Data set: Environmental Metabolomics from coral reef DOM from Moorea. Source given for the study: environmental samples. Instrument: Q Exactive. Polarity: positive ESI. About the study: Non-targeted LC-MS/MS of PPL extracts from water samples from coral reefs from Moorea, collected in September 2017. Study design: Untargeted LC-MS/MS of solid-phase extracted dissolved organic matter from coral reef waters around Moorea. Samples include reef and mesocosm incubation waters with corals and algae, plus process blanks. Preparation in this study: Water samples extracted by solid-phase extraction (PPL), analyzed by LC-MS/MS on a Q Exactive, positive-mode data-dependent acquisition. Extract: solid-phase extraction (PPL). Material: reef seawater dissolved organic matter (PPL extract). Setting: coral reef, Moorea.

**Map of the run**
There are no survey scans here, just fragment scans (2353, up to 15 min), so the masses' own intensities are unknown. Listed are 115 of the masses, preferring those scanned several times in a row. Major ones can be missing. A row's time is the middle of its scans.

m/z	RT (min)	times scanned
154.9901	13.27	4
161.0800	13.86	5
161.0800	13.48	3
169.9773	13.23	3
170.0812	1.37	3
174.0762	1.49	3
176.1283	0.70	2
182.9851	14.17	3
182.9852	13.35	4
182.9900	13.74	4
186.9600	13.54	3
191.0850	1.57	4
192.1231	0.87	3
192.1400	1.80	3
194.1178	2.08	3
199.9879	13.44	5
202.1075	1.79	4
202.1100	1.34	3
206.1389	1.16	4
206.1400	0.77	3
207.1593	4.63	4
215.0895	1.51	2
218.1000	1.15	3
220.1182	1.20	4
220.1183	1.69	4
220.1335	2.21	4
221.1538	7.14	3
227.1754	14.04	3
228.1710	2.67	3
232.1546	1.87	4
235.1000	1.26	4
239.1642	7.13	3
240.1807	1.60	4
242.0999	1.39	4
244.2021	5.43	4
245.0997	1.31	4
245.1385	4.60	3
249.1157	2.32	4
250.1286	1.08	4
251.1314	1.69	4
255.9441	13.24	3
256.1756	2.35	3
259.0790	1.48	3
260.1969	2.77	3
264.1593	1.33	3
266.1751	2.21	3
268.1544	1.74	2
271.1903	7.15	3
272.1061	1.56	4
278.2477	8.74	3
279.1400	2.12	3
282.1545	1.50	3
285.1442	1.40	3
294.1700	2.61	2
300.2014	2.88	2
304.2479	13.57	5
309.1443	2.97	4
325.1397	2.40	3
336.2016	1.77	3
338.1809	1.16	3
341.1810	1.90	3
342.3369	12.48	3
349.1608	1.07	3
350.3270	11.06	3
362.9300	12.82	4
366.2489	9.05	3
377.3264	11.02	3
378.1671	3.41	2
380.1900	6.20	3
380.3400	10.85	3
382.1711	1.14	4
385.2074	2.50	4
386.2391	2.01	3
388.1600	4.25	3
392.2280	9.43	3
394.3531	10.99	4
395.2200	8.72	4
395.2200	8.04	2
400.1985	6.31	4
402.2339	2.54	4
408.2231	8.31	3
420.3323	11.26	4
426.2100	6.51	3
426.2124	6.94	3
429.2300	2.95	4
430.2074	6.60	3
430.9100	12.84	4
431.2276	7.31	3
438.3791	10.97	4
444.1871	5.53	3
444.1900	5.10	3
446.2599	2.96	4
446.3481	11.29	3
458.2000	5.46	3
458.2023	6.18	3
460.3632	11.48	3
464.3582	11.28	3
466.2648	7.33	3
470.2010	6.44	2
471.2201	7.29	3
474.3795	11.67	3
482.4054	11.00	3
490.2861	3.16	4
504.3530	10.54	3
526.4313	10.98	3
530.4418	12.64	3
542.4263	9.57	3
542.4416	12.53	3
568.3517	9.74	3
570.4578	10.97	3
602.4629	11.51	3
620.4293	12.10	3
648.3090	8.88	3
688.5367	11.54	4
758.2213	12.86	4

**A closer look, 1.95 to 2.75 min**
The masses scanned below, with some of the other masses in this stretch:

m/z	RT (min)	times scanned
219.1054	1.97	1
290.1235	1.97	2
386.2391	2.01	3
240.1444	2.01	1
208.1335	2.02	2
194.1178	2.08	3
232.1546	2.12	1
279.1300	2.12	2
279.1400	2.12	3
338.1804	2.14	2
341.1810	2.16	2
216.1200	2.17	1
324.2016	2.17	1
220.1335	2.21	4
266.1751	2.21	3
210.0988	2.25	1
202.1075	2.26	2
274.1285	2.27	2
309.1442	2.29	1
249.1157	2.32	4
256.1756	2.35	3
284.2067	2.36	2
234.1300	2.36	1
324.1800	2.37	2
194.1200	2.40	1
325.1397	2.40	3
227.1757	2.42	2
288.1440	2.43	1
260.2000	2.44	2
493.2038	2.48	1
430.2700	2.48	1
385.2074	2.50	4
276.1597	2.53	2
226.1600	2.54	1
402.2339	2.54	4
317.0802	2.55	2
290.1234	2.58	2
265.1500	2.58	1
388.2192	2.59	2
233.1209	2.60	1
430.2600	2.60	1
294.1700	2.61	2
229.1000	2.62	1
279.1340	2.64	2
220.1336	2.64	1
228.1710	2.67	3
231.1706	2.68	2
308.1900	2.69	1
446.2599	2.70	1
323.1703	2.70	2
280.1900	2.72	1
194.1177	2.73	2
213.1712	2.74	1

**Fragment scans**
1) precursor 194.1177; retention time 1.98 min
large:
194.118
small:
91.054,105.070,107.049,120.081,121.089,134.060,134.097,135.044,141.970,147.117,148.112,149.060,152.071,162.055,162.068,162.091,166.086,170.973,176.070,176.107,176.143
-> Likely formula C11H15NO2 ([M+H]+, ion C11H16NO2+). (p = 0.83).
Chance of each structure for C11H15NO2 [M+H]+:
2-phenyl-2-(propylamino)acetic acid, CCCNC(C(=O)O)c1ccccc1: 0.13
2-phenyl-2-(trimethylazaniumyl)acetate, C[N+](C)(C)C(C(=O)[O-])c1ccccc1: 0.07
other: 0.80

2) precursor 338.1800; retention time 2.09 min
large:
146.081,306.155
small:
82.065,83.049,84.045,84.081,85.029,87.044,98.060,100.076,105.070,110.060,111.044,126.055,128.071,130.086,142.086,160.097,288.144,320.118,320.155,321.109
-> Likely formula C14H27NO8 ([M+H]+, ion C14H28NO8+). (p = 0.96) Likely class: Organooxygen compounds.

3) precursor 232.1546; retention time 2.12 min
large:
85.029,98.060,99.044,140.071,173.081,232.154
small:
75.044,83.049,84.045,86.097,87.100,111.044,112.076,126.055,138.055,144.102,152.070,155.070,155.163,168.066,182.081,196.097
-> Level 3: CAR 4:0 | C11H21NO4 | [M+H]+.

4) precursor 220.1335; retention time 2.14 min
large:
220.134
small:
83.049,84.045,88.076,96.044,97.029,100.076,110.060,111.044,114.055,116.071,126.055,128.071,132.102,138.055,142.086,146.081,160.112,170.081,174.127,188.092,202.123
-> The ion is C13H18NO2+. (p = 0.99)

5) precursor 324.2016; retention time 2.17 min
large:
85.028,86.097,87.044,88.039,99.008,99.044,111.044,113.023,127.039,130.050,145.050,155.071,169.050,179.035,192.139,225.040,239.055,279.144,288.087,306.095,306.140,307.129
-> Mass differences fit C2H7N to 279.144. Fragments with one fitting formula: 111.044 C6H7O2+, 99.044 C5H7O2+, 99.008 C4H3O3+, 87.044 C4H7O2+, 85.028 C4H5O2+. No formula scored well. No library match.

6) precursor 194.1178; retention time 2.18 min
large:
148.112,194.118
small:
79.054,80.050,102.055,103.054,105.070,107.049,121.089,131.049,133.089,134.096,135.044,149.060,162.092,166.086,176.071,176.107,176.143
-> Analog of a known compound (CCNC(Cc1ccc(O)c(O)c1)C(=O)O); mass difference -31.9898, -O2. (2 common, 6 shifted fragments) Likely C11H15NO2, observed as [M+H]+. Likely change: two oxygens fewer. The scaffold is a hypothesis.

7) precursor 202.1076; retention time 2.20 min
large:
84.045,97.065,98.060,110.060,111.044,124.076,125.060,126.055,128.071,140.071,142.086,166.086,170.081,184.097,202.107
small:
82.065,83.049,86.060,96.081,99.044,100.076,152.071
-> The ion is C9H16NO4+. (p = 1.00)

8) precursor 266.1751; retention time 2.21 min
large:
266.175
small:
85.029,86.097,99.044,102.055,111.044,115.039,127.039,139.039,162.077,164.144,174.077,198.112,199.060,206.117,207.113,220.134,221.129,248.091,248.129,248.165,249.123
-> The ion is C15H24NO3+. (p = 0.93)

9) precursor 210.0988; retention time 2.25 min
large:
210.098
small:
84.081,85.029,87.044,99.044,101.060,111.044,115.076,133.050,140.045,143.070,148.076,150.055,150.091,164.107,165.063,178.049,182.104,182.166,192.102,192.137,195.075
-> Mass differences fit CO to 182.104. Likely formula C8H11N5O2 ([M+H]+, ion C8H12N5O2+). (p = 0.72).
Chance of each structure for C8H11N5O2 [M+H]+:
8-hydroxy-6-imino-1,3,9-trimethylpurin-2-one, Cn1c(=N)c2nc(O)n(C)c2n(C)c1=O: 0.14
other: 0.86

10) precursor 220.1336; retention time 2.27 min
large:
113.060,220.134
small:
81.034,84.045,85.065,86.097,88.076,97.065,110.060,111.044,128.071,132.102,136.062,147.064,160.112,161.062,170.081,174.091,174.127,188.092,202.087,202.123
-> Likely formula C13H17NO2 ([M+H]+, ion C13H18NO2+). (p = 0.74).
Chance of each structure for C13H17NO2 [M+H]+:
N-benzyl-5-oxohexanamide, CC(=O)CCCC(=O)NCc1ccccc1: 0.10
N-(4-methylphenyl)-5-oxohexanamide, CC(=O)CCCC(=O)Nc1ccc(C)cc1: 0.06
other: 0.84

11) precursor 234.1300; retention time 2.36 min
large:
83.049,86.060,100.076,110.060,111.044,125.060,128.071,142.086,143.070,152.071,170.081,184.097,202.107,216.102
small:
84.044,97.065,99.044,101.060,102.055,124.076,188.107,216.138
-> No formula scored well. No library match.

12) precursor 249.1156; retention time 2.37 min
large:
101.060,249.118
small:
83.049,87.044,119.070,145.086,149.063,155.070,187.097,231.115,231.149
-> Fragments with one fitting formula: 119.070 C5H11O3+, 101.060 C5H9O2+. Candidate ion formulas, none certain: C11H21O4S+, score 0.74. If right, neutral C11H20O4S, [M+H]+. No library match.

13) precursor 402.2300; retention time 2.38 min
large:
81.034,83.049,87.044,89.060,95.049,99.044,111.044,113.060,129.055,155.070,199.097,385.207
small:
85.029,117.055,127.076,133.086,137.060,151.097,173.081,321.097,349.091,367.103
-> Fragments with one fitting formula: 155.070 C8H11O3+, 111.044 C6H7O2+, 99.044 C5H7O2+, 89.060 C4H9O2+, 87.044 C4H7O2+. Candidate ion formulas, none certain: C20H36NO5S+, score 0.56. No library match.

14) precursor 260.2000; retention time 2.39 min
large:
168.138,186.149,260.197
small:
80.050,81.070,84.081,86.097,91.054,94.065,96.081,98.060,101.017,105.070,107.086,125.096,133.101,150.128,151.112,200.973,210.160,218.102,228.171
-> Fragments with one fitting formula: 168.138 C10H18NO+, 150.128 C10H16N+. No formula scored well. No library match.

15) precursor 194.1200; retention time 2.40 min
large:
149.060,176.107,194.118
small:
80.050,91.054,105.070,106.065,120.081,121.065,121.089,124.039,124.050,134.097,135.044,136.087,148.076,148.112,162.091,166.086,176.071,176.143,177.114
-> Likely formula C11H15NO2 ([M+H]+, ion C11H16NO2+). (p = 0.83)

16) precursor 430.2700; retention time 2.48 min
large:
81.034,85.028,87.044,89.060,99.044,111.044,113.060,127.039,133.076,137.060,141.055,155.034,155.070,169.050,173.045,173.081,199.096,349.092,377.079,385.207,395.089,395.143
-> Fragments with one fitting formula: 155.070 C8H11O3+, 155.034 C7H7O4+, 111.044 C6H7O2+, 99.044 C5H7O2+, 87.044 C4H7O2+. No formula scored well. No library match.

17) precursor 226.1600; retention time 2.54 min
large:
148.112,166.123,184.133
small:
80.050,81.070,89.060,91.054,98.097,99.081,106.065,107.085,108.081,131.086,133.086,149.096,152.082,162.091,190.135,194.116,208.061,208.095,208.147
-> Mass differences fit C6H6 to 148.112. Fragments with one fitting formula: 148.112 C10H14N+, 81.070 C6H9+. No formula scored well. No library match.

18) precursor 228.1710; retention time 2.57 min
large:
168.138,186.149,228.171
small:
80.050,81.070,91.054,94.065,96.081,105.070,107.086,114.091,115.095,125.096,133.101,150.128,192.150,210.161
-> Ion formula probably C11H22N3O2+. (p = 0.80)

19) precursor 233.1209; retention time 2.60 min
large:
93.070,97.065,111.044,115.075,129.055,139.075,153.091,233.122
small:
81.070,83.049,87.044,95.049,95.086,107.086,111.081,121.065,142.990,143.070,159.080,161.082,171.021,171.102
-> Fragments with one fitting formula: 129.055 C6H9O3+, 115.075 C6H11O2+, 111.081 C7H11O+, 97.065 C6H9O+, 83.049 C5H7O+. Candidate ion formulas, none certain: C11H21O3S+, score 0.69. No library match.

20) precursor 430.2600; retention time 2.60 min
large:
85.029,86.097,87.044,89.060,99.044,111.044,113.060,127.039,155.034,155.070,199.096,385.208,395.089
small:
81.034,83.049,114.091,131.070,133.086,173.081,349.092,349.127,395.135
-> Fragments with one fitting formula: 155.070 C8H11O3+, 155.034 C7H7O4+, 111.044 C6H7O2+, 89.060 C4H9O2+, 87.044 C4H7O2+. No formula scored well. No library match.

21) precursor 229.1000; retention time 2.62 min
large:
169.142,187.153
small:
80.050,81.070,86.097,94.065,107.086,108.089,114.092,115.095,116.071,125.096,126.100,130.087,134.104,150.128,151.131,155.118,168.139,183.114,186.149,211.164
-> Fragments with one fitting formula: 116.071 C5H10NO2+, 86.097 C5H12N+. No formula scored well. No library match.

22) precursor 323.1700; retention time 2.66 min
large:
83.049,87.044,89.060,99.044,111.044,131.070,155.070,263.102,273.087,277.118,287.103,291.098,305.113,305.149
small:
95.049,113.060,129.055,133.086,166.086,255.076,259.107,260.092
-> Fragments with one fitting formula: 111.044 C6H7O2+, 99.044 C5H7O2+, 89.060 C4H9O2+, 87.044 C4H7O2+, 83.049 C5H7O+. No formula scored well. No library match.

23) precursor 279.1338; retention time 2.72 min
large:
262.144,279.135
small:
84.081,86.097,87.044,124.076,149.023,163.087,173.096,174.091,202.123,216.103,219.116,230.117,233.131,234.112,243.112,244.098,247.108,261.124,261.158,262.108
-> Mass differences fit NH3 to 262.108, H2O to 261.124, CH4O to 247.108, CH3NO to 234.112. Ion formula probably C14H19N2O4+. This scan alone may not settle the call. (p = 0.90)

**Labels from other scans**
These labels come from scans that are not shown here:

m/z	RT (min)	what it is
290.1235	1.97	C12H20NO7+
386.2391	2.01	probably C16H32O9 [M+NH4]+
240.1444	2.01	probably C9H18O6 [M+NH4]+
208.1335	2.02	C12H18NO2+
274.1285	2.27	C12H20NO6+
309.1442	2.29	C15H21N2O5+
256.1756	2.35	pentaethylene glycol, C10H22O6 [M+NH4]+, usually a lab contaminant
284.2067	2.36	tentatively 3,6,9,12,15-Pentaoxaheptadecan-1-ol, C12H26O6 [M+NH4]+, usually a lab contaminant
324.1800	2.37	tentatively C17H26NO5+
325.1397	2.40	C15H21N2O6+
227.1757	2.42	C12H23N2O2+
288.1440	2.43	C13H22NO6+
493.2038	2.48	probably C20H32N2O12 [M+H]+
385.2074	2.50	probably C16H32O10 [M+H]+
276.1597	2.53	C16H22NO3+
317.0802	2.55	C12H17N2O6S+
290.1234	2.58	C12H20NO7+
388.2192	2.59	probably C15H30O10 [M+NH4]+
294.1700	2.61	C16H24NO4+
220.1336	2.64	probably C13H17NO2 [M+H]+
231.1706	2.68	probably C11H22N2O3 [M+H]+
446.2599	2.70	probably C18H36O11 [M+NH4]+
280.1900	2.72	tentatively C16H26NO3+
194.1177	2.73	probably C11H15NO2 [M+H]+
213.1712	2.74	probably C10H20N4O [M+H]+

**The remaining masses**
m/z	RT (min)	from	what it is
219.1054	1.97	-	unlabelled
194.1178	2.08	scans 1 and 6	probably C11H15NO2 [M+H]+
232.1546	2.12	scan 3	CAR 4:0, C11H21NO4 [M+H]+
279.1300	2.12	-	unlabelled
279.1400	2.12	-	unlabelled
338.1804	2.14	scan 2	probably C14H27NO8 [M+H]+
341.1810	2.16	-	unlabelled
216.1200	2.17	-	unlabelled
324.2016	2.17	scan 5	unlabelled
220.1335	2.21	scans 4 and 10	probably C13H17NO2 [M+H]+
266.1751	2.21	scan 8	C15H24NO3+
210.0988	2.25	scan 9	probably C8H11N5O2 [M+H]+
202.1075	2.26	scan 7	C9H16NO4+
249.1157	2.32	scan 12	unlabelled
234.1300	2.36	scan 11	unlabelled
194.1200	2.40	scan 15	probably C11H15NO2 [M+H]+
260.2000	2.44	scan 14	unlabelled
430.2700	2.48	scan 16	unlabelled
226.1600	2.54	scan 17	unlabelled
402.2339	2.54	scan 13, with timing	probably [M+NH4]+ of the molecule that gives 385.2074 (C16H32O10)
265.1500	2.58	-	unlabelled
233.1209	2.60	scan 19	unlabelled
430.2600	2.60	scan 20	unlabelled
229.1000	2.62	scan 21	unlabelled
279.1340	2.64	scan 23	tentatively C14H19N2O4+
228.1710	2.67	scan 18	tentatively C11H22N3O2+
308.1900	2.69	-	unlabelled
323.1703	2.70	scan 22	unlabelled

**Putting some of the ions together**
- At 2.50 min, 2 masses probably come from one molecule, C16H32O10: 385.2074 [M+H]+ and 402.2339 [M+NH4]+.